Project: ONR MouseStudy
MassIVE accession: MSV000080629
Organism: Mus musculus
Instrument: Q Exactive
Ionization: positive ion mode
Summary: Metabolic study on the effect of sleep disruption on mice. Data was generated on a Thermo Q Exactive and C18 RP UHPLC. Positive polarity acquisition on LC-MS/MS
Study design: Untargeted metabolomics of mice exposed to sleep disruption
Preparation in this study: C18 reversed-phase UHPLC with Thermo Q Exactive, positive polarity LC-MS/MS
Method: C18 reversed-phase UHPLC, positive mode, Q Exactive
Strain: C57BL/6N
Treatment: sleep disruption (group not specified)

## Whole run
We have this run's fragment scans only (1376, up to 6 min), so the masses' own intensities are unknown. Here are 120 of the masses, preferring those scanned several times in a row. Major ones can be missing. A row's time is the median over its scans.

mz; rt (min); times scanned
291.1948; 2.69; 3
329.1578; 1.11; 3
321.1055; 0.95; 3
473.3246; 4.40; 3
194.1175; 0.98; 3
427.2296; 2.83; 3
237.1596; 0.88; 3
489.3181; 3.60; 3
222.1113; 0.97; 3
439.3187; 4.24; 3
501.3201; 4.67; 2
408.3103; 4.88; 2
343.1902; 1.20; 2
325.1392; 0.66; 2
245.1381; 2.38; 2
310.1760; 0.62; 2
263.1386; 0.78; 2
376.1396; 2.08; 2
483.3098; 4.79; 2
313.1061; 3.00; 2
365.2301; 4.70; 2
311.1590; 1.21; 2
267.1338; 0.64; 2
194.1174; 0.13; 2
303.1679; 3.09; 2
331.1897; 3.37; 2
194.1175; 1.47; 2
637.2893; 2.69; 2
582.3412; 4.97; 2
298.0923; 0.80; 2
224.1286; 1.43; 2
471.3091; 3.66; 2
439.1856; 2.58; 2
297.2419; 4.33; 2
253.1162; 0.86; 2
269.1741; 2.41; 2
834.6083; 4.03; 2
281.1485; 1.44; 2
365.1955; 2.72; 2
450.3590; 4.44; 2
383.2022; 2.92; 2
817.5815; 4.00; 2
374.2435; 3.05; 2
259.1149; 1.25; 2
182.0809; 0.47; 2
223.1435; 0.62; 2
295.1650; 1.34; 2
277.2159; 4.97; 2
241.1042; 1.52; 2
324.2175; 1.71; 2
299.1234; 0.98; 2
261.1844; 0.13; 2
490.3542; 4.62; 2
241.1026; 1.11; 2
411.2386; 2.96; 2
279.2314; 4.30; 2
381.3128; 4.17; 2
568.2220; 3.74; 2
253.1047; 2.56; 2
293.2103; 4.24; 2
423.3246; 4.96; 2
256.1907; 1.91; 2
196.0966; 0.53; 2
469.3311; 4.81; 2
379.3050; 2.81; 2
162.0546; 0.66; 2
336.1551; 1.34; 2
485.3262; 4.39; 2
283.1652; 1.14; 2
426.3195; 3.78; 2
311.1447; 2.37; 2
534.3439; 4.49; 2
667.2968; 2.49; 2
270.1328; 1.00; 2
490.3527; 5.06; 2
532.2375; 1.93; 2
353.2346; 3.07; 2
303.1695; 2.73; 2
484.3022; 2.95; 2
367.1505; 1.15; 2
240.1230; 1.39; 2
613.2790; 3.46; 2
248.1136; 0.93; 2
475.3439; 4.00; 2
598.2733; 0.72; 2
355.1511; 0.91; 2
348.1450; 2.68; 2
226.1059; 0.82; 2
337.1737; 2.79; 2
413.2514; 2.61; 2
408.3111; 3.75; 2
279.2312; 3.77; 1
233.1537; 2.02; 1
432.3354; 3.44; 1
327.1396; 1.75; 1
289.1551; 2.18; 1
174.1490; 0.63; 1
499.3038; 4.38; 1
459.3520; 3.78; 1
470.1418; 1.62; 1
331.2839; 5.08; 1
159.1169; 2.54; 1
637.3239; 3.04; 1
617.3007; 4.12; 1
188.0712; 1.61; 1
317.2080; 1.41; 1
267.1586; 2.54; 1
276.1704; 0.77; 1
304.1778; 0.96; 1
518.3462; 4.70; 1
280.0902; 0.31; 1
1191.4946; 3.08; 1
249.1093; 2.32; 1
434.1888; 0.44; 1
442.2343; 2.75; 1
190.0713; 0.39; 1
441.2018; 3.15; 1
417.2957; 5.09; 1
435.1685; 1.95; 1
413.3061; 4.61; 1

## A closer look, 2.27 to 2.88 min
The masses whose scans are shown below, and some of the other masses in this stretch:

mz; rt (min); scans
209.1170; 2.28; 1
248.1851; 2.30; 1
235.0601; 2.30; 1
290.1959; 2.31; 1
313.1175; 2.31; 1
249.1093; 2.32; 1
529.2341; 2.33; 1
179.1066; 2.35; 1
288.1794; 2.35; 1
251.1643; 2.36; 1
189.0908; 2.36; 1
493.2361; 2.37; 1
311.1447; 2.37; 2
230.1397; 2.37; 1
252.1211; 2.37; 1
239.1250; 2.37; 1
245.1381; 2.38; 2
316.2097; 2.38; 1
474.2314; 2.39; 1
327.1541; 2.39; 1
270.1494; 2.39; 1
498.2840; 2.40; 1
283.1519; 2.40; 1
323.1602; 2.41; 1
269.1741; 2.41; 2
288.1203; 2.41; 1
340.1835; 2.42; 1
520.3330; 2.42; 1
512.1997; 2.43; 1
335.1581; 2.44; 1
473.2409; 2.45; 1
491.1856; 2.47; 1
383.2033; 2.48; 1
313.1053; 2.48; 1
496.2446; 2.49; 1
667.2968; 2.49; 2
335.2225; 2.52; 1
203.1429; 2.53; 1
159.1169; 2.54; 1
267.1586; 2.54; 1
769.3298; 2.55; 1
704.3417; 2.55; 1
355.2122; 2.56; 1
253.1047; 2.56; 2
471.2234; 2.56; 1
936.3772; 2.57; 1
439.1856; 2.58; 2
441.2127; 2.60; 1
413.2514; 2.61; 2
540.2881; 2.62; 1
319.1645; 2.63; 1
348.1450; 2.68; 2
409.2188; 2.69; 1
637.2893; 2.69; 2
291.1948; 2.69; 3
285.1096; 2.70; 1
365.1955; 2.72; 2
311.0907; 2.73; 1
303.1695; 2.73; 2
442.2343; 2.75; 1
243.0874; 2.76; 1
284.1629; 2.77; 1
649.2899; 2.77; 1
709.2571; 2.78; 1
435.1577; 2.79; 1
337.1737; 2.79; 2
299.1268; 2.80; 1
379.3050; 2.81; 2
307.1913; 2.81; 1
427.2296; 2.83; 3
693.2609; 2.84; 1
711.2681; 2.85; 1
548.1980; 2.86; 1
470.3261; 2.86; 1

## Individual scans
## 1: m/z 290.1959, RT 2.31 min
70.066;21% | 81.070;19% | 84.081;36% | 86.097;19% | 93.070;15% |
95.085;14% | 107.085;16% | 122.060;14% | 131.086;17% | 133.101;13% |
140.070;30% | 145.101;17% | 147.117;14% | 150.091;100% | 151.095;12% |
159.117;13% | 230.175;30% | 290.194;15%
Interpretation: Likely formula C14H27NO5 ([M+H]+, ion C14H28NO5+). This scan alone may not settle the call. (p = 0.87).
Peak assignments:
70.066 C4H8N+
81.070 C6H9+
84.081 C5H10N+
86.097 C5H12N+
93.070 C7H9+
95.085 C7H11+
107.085 C8H11+
122.060 C7H8NO+
131.086 C10H11+
140.070 C7H10NO2+
145.101 C11H13+
147.117 C11H15+
150.091 C9H12NO+
159.117 C12H15+
230.175 C12H24NO3+ (loss of C2H4O2)
290.194 C14H28NO5+ (precursor)

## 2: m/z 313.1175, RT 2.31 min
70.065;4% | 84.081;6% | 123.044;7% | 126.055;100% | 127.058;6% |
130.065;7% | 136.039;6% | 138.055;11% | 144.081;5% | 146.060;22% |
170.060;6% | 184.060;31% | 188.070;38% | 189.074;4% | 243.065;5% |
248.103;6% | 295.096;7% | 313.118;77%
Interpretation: [M+H]+ of C17H16N2O4; best candidate, uncertain: Calipyridone C, Cc1cc(O)cc(=O)n1C(Cc1c[nH]c2ccccc12)C(=O)O. (p = 0.51).
Peak assignments:
70.065 C4H8N+
84.081 C5H10N+
123.044 C7H7O2+
126.055 C6H8NO2+
130.065 C9H8N+
136.039 C7H6NO2+
138.055 C7H8NO2+
144.081 C10H10N+
146.060 C9H8NO+
170.060 C11H8NO+
184.060 C8H10NO4+
188.070 C11H10NO2+
243.065 C14H11O4+ (loss of C3H6N2)
313.118 C17H17N2O4+ (precursor)
Ranked candidates for C17H16N2O4 [M+H]+:
Calipyridone C, Cc1cc(O)cc(=O)n1C(Cc1c[nH]c2ccccc12)C(=O)O (51%)
2-(2,6-dihydroxyanilino)-3-(1H-indol-3-yl)propanoic acid, O=C(O)C(Cc1c[nH]c2ccccc12)Nc1c(O)cccc1O (3%)
something else (46%)

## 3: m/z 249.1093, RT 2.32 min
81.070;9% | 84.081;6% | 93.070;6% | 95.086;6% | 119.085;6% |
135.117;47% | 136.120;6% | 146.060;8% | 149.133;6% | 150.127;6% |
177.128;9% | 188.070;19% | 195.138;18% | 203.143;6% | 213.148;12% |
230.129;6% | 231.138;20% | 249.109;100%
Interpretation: Small ions: 149.133 C11H17+, 135.117 C10H15+, 119.085 C9H11+, 95.086 C7H11+, 93.070 C7H9+, 84.081 C5H10N+, 81.070 C6H9+.

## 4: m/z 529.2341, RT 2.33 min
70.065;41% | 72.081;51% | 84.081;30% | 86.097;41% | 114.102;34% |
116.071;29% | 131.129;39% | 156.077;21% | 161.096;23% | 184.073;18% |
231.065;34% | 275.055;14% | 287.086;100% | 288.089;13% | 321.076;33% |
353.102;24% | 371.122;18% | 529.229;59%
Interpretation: Small ions: 131.129 C5H15N4+, 116.071 C5H10NO2+, 86.097 C5H12N+, 84.081 C5H10N+, 72.081 C4H10N+, 70.065 C4H8N+. Often a marker: 84.081 (lysine or pipecolate immonium), 70.065 (proline immonium); isomers are possible.

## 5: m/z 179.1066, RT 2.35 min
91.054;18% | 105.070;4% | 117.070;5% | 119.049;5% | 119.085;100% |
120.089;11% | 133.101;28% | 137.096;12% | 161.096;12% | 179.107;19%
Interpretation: Likely formula C11H14O2 ([M+H]+, ion C11H15O2+). (p = 0.78).
Peak assignments:
91.054 C7H7+ (loss of C4H8O2)
105.070 C8H9+ (loss of C3H6O2)
117.070 C9H9+ (loss of C2H6O2)
119.049 C8H7O+ (loss of C3H8O)
119.085 C9H11+ (loss of C2H4O2)
137.096 C9H13O+ (loss of C2H2O)
161.096 C11H13O+ (loss of H2O)
179.107 C11H15O2+ (precursor)

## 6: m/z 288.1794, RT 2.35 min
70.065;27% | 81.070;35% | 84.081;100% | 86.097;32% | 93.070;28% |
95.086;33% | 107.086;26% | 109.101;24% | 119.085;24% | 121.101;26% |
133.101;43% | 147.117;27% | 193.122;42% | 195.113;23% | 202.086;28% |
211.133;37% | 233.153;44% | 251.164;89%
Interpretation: Tentative composition C14H26NO5+. (p = 0.78).
Peak assignments:
81.070 C6H9+
93.070 C7H9+
95.086 C7H11+
107.086 C8H11+
109.101 C8H13+
119.085 C9H11+
147.117 C11H15+
193.122 C12H17O2+
211.133 C12H19O3+ (loss of C2H7NO2)

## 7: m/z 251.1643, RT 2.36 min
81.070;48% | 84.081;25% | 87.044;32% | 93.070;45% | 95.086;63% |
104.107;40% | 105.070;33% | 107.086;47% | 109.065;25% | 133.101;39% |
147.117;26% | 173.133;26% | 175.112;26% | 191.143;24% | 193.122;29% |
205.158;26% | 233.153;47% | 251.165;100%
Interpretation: Precursor loses CH2O2 to 205.158, C2H4O2 to 191.143. Small ions: 173.133 C13H17+, 147.117 C11H15+, 107.086 C8H11+, 105.070 C8H9+, 104.107 C5H14NO+, 95.086 C7H11+, 93.070 C7H9+, 87.044 C4H7O2+, 84.081 C5H10N+, 81.070 C6H9+. Often a marker: 104.107 (choline), 84.081 (lysine or pipecolate immonium); isomers are possible.

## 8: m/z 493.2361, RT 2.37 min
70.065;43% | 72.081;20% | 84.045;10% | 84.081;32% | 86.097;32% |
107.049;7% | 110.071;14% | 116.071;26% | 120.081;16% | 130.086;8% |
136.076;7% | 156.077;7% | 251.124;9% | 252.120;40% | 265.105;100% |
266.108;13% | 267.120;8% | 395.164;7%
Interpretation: Small ions: 120.081 C8H10N+, 116.071 C5H10NO2+, 86.097 C5H12N+, 84.081 C5H10N+, 84.045 C4H6NO+, 72.081 C4H10N+, 70.065 C4H8N+. Often a marker: 120.081 (phenylalanine immonium), 86.097 (leucine or isoleucine immonium), 84.081 (lysine or pipecolate immonium); isomers are possible.

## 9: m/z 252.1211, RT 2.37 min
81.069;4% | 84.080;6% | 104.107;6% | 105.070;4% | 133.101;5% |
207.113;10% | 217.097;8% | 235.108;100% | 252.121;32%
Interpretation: The ion is C11H19NNaO4+. Another ion of the same compound would help confirm this. Much of the strong signal is not assigned to this ion.

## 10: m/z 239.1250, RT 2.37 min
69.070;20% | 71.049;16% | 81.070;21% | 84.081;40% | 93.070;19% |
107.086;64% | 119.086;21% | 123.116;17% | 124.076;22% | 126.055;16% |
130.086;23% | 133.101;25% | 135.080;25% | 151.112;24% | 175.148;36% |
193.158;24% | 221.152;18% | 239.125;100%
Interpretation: Small ions: 123.116 C9H15+, 84.081 C5H10N+, 81.070 C6H9+, 69.070 C5H9+. Often a marker: 84.081 (lysine or pipecolate immonium); isomers are possible.

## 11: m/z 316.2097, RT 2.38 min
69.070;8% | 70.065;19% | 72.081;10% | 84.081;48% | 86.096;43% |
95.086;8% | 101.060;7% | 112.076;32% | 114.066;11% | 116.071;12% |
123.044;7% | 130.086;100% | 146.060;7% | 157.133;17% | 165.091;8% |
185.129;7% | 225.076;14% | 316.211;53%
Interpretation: Tentative composition C16H30NO5+. This scan alone may not settle the call. (p = 0.50).
Peak assignments:
69.070 C5H9+
70.065 C4H8N+
72.081 C4H10N+
84.081 C5H10N+
86.096 C5H12N+
95.086 C7H11+
101.060 C5H9O2+
112.076 C6H10NO+
116.071 C5H10NO2+
123.044 C7H7O2+
130.086 C6H12NO2+
146.060 C9H8NO+
165.091 C10H13O2+
316.211 C16H30NO5+ (precursor)

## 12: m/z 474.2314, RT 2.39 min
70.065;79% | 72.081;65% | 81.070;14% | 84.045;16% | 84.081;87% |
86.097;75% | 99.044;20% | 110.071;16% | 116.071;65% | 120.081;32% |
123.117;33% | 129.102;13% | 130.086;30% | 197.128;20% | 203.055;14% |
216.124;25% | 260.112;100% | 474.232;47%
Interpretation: Small ions: 123.117 C9H15+, 120.081 C8H10N+, 116.071 C5H10NO2+, 86.097 C5H12N+, 84.081 C5H10N+, 84.045 C4H6NO+, 81.070 C6H9+, 72.081 C4H10N+, 70.065 C4H8N+. Often a marker: 120.081 (phenylalanine immonium), 86.097 (leucine or isoleucine immonium), 84.081 (lysine or pipecolate immonium); isomers are possible.

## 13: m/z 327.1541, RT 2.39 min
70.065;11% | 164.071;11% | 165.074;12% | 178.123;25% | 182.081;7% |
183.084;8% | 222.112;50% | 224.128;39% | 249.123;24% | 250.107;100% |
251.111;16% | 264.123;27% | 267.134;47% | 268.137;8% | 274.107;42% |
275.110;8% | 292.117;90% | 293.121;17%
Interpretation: Tentative composition C15H23N2O6+. (p = 0.52).
Peak assignments:
70.065 C4H8N+
164.071 C9H10NO2+
178.123 C11H16NO+
182.081 C9H12NO3+
222.112 C12H16NO3+
224.128 C12H18NO3+
249.123 C13H17N2O3+ (loss of C2H6O3)
250.107 C13H16NO4+ (loss of C2H7NO2)
264.123 C14H18NO4+ (loss of CH5NO2)
267.134 C13H19N2O4+ (loss of C2H4O2)
274.107 C15H16NO4+ (loss of 2 H2O + NH3)
292.117 C15H18NO5+ (loss of H2O + NH3)

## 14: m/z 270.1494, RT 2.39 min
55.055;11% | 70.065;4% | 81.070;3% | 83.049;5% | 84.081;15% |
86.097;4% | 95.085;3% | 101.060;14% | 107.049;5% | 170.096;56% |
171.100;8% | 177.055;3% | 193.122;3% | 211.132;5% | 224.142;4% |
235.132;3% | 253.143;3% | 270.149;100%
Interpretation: Tentative composition C17H20NO2+. (p = 0.56).
Peak assignments:
55.055 C4H7+
70.065 C4H8N+
81.070 C6H9+
83.049 C5H7O+
84.081 C5H10N+
86.097 C5H12N+
95.085 C7H11+
101.060 C5H9O2+
107.049 C7H7O+
170.096 C12H12N+
193.122 C12H17O2+ (loss of C5H3N)
224.142 C16H18N+ (loss of CH2O2)
270.149 C17H20NO2+ (precursor)
Ranked candidates for C17H20NO2 [M]+:
O=C(O)CCCC[n+]1ccc(Cc2ccccc2)cc1 (in silico) (6%)
O=C(O)CCCC[n+]1cccc(Cc2ccccc2)c1 (in silico) (6%)
something else (88%)

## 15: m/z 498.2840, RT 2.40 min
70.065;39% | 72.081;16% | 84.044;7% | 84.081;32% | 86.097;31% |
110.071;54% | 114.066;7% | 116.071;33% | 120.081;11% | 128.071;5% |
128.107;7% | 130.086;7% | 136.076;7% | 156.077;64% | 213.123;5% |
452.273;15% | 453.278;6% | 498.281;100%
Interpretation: Small ions: 120.081 C8H10N+, 116.071 C5H10NO2+, 86.097 C5H12N+, 84.081 C5H10N+, 84.044 C4H6NO+, 72.081 C4H10N+, 70.065 C4H8N+. Often a marker: 120.081 (phenylalanine immonium), 86.097 (leucine or isoleucine immonium), 84.081 (lysine or pipecolate immonium); isomers are possible.

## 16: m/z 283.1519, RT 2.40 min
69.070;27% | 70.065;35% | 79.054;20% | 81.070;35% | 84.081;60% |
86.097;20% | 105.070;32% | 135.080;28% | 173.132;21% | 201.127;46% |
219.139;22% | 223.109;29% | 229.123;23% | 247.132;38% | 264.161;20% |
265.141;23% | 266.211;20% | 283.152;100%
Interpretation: Precursor loses H2O to 265.141. Small ions: 173.132 C13H17+, 105.070 C8H9+, 86.097 C5H12N+, 84.081 C5H10N+, 81.070 C6H9+, 79.054 C6H7+, 70.065 C4H8N+, 69.070 C5H9+. Often a marker: 86.097 (leucine or isoleucine immonium), 84.081 (lysine or pipecolate immonium), 70.065 (proline immonium); isomers are possible.

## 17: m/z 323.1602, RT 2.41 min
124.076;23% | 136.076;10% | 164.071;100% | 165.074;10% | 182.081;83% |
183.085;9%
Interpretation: Tentative composition C16H23N2O5+. (p = 0.51).
Peak assignments:
124.076 C7H10NO+
136.076 C8H10NO+
164.071 C9H10NO2+
182.081 C9H12NO3+

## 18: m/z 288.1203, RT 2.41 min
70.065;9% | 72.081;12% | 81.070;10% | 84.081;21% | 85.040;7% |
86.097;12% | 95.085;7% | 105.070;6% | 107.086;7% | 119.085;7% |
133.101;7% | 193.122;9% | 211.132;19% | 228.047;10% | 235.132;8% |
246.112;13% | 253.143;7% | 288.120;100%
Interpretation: Likely formula C14H19NO4 ([M+Na]+, ion C14H19NNaO4+). Another ion of the same compound would help confirm this. (p = 0.82).
Peak assignments:
70.065 C4H8N+
72.081 C4H10N+
81.070 C6H9+
84.081 C5H10N+
86.097 C5H12N+
95.085 C7H11+
105.070 C8H9+
107.086 C8H11+
119.085 C9H11+
193.122 C12H17O2+ (loss of C2H2NNaO2)
211.132 C12H19O3+ (loss of C2NNaO)
235.132 C14H19O3+ (loss of NNaO)
246.112 C14H16NO3+
288.120 C14H19NNaO4+ (precursor)

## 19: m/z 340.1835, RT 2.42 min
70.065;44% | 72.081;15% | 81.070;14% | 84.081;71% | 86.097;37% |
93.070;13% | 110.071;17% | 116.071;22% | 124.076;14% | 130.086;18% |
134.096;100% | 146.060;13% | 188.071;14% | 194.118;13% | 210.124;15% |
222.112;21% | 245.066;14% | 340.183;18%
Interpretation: Small ions: 134.096 C9H12N+, 116.071 C5H10NO2+, 93.070 C7H9+, 86.097 C5H12N+, 84.081 C5H10N+, 81.070 C6H9+, 72.081 C4H10N+, 70.065 C4H8N+. Often a marker: 86.097 (leucine or isoleucine immonium), 84.081 (lysine or pipecolate immonium), 70.065 (proline immonium); isomers are possible.

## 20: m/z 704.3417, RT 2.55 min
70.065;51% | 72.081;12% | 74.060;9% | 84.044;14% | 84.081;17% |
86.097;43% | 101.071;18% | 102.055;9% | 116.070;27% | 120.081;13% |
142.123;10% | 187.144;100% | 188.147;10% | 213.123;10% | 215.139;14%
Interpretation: Small ions: 120.081 C8H10N+, 116.070 C5H10NO2+, 102.055 C4H8NO2+, 101.071 C4H9N2O+, 86.097 C5H12N+, 84.081 C5H10N+, 84.044 C4H6NO+, 74.060 C3H8NO+, 72.081 C4H10N+, 70.065 C4H8N+. Often a marker: 86.097 (leucine or isoleucine immonium), 84.081 (lysine or pipecolate immonium), 70.065 (proline immonium); isomers are possible.

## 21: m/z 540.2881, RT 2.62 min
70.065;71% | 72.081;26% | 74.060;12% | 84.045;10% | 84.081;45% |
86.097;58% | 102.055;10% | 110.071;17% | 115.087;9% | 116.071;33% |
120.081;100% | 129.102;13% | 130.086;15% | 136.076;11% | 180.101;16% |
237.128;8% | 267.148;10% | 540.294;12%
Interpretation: Small ions: 120.081 C8H10N+, 116.071 C5H10NO2+, 115.087 C5H11N2O+, 102.055 C4H8NO2+, 86.097 C5H12N+, 84.081 C5H10N+, 84.045 C4H6NO+, 74.060 C3H8NO+, 72.081 C4H10N+, 70.065 C4H8N+. Often a marker: 120.081 (phenylalanine immonium), 86.097 (leucine or isoleucine immonium), 84.081 (lysine or pipecolate immonium); isomers are possible.

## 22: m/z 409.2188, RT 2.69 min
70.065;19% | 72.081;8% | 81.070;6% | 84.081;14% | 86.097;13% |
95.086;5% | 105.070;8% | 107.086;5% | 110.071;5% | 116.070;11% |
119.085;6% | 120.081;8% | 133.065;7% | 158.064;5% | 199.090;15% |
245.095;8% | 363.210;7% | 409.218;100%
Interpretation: Small ions: 120.081 C8H10N+, 119.085 C9H11+, 116.070 C5H10NO2+, 107.086 C8H11+, 105.070 C8H9+, 95.086 C7H11+, 86.097 C5H12N+, 84.081 C5H10N+, 81.070 C6H9+, 72.081 C4H10N+, 70.065 C4H8N+. Often a marker: 120.081 (phenylalanine immonium), 86.097 (leucine or isoleucine immonium), 84.081 (lysine or pipecolate immonium); isomers are possible.

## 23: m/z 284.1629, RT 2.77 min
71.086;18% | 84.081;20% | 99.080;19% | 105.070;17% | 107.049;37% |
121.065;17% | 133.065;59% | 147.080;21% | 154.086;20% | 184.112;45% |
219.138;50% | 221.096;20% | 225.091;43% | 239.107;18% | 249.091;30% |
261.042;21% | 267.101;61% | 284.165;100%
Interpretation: Tentative composition C18H22NO2+. This scan alone may not settle the call. (p = 0.67).
Peak assignments:
71.086 C5H11+
99.080 C6H11O+
105.070 C8H9+
107.049 C7H7O+
121.065 C8H9O+
133.065 C9H9O+
147.080 C10H11O+
154.086 C8H12NO2+
184.112 C13H14N+
219.138 C14H19O2+ (loss of C4H3N)
221.096 C16H13O+
225.091 C15H13O2+ (loss of C3H9N)
239.107 C16H15O2+ (loss of C2H7N)
284.165 C18H22NO2+ (precursor)

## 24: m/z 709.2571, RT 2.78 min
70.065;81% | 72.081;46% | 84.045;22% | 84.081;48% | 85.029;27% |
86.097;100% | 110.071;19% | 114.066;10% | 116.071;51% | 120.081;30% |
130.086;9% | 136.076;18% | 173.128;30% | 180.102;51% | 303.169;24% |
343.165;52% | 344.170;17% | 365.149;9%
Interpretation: Small ions: 120.081 C8H10N+, 116.071 C5H10NO2+, 86.097 C5H12N+, 85.029 C4H5O2+, 84.081 C5H10N+, 84.045 C4H6NO+, 72.081 C4H10N+, 70.065 C4H8N+. Often a marker: 120.081 (phenylalanine immonium), 86.097 (leucine or isoleucine immonium), 84.081 (lysine or pipecolate immonium); isomers are possible.

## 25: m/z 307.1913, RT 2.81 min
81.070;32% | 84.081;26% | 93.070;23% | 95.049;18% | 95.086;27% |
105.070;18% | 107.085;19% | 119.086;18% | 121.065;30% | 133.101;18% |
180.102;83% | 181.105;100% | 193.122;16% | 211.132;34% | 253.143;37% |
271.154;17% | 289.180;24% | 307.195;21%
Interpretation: Precursor loses H2O to 289.180. Small ions: 119.086 C9H11+, 107.085 C8H11+, 105.070 C8H9+, 95.086 C7H11+, 93.070 C7H9+, 84.081 C5H10N+, 81.070 C6H9+. Often a marker: 84.081 (lysine or pipecolate immonium); isomers are possible.

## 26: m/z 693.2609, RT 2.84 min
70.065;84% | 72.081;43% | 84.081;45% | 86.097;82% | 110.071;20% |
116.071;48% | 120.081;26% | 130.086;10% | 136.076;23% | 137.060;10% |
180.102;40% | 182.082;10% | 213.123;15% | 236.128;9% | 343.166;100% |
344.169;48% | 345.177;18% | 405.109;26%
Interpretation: Small ions: 120.081 C8H10N+, 116.071 C5H10NO2+, 86.097 C5H12N+, 84.081 C5H10N+, 72.081 C4H10N+, 70.065 C4H8N+. Often a marker: 120.081 (phenylalanine immonium), 86.097 (leucine or isoleucine immonium), 84.081 (lysine or pipecolate immonium); isomers are possible.

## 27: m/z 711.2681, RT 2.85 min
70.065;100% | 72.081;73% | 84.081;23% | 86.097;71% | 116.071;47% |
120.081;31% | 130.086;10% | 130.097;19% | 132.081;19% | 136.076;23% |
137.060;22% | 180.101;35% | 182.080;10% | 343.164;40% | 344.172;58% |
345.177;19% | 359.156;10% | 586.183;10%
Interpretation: Small ions: 132.081 C9H10N+, 130.097 C5H12N3O+, 120.081 C8H10N+, 116.071 C5H10NO2+, 86.097 C5H12N+, 84.081 C5H10N+, 72.081 C4H10N+, 70.065 C4H8N+. Often a marker: 120.081 (phenylalanine immonium), 86.097 (leucine or isoleucine immonium), 84.081 (lysine or pipecolate immonium); isomers are possible.

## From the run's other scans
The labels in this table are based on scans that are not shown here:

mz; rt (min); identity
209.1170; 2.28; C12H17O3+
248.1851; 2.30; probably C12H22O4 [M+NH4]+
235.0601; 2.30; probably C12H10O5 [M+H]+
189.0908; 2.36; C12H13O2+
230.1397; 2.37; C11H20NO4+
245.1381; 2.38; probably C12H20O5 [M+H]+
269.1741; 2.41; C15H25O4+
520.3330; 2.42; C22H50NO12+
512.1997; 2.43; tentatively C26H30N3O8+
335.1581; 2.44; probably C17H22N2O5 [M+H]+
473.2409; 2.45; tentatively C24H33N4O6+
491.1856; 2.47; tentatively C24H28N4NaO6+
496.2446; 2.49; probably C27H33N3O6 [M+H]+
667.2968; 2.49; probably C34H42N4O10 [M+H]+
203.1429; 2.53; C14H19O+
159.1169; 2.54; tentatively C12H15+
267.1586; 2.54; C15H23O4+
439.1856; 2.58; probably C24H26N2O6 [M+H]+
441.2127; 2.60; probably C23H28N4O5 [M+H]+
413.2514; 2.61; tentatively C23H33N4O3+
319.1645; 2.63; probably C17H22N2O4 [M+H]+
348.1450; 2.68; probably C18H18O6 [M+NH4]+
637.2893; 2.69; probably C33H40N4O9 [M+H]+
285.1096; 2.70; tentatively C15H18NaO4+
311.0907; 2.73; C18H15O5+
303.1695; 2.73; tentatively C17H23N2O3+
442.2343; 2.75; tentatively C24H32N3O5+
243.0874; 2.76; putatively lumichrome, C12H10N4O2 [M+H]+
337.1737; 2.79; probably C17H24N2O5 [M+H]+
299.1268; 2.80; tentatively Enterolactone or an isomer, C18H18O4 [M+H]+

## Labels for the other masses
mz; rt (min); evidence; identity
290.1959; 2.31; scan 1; probably C14H27NO5 [M+H]+
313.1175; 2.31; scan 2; tentatively Calipyridone C, C17H16N2O4 [M+H]+
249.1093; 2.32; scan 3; not assigned
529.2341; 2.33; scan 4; not assigned
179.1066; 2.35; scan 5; probably C11H14O2 [M+H]+
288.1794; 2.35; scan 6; tentatively C14H26NO5+
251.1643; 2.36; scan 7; not assigned
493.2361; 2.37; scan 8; not assigned
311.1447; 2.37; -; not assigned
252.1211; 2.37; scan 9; probably C11H19NNaO4+ (the spectrum may be mixed)
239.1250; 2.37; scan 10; not assigned
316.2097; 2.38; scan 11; tentatively C16H30NO5+
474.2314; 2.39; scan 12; not assigned
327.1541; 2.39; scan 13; tentatively C15H23N2O6+
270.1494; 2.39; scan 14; tentatively C17H20NO2+
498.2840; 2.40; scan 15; not assigned
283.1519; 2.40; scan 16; not assigned
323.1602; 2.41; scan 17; tentatively C16H23N2O5+
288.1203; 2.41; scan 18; probably C14H19NO4 [M+Na]+
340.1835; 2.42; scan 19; not assigned
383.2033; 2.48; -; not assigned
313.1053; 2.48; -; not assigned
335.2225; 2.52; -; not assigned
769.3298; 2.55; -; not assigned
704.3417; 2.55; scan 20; not assigned
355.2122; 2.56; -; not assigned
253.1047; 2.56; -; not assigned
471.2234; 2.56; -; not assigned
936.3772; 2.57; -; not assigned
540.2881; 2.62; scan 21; not assigned
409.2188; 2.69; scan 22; not assigned
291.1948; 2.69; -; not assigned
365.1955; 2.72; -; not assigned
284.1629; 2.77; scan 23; tentatively C18H22NO2+
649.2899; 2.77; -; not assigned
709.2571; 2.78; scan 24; not assigned
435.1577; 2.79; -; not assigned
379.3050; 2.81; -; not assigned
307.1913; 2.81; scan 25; not assigned
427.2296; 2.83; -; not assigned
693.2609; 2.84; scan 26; not assigned
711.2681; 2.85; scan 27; not assigned
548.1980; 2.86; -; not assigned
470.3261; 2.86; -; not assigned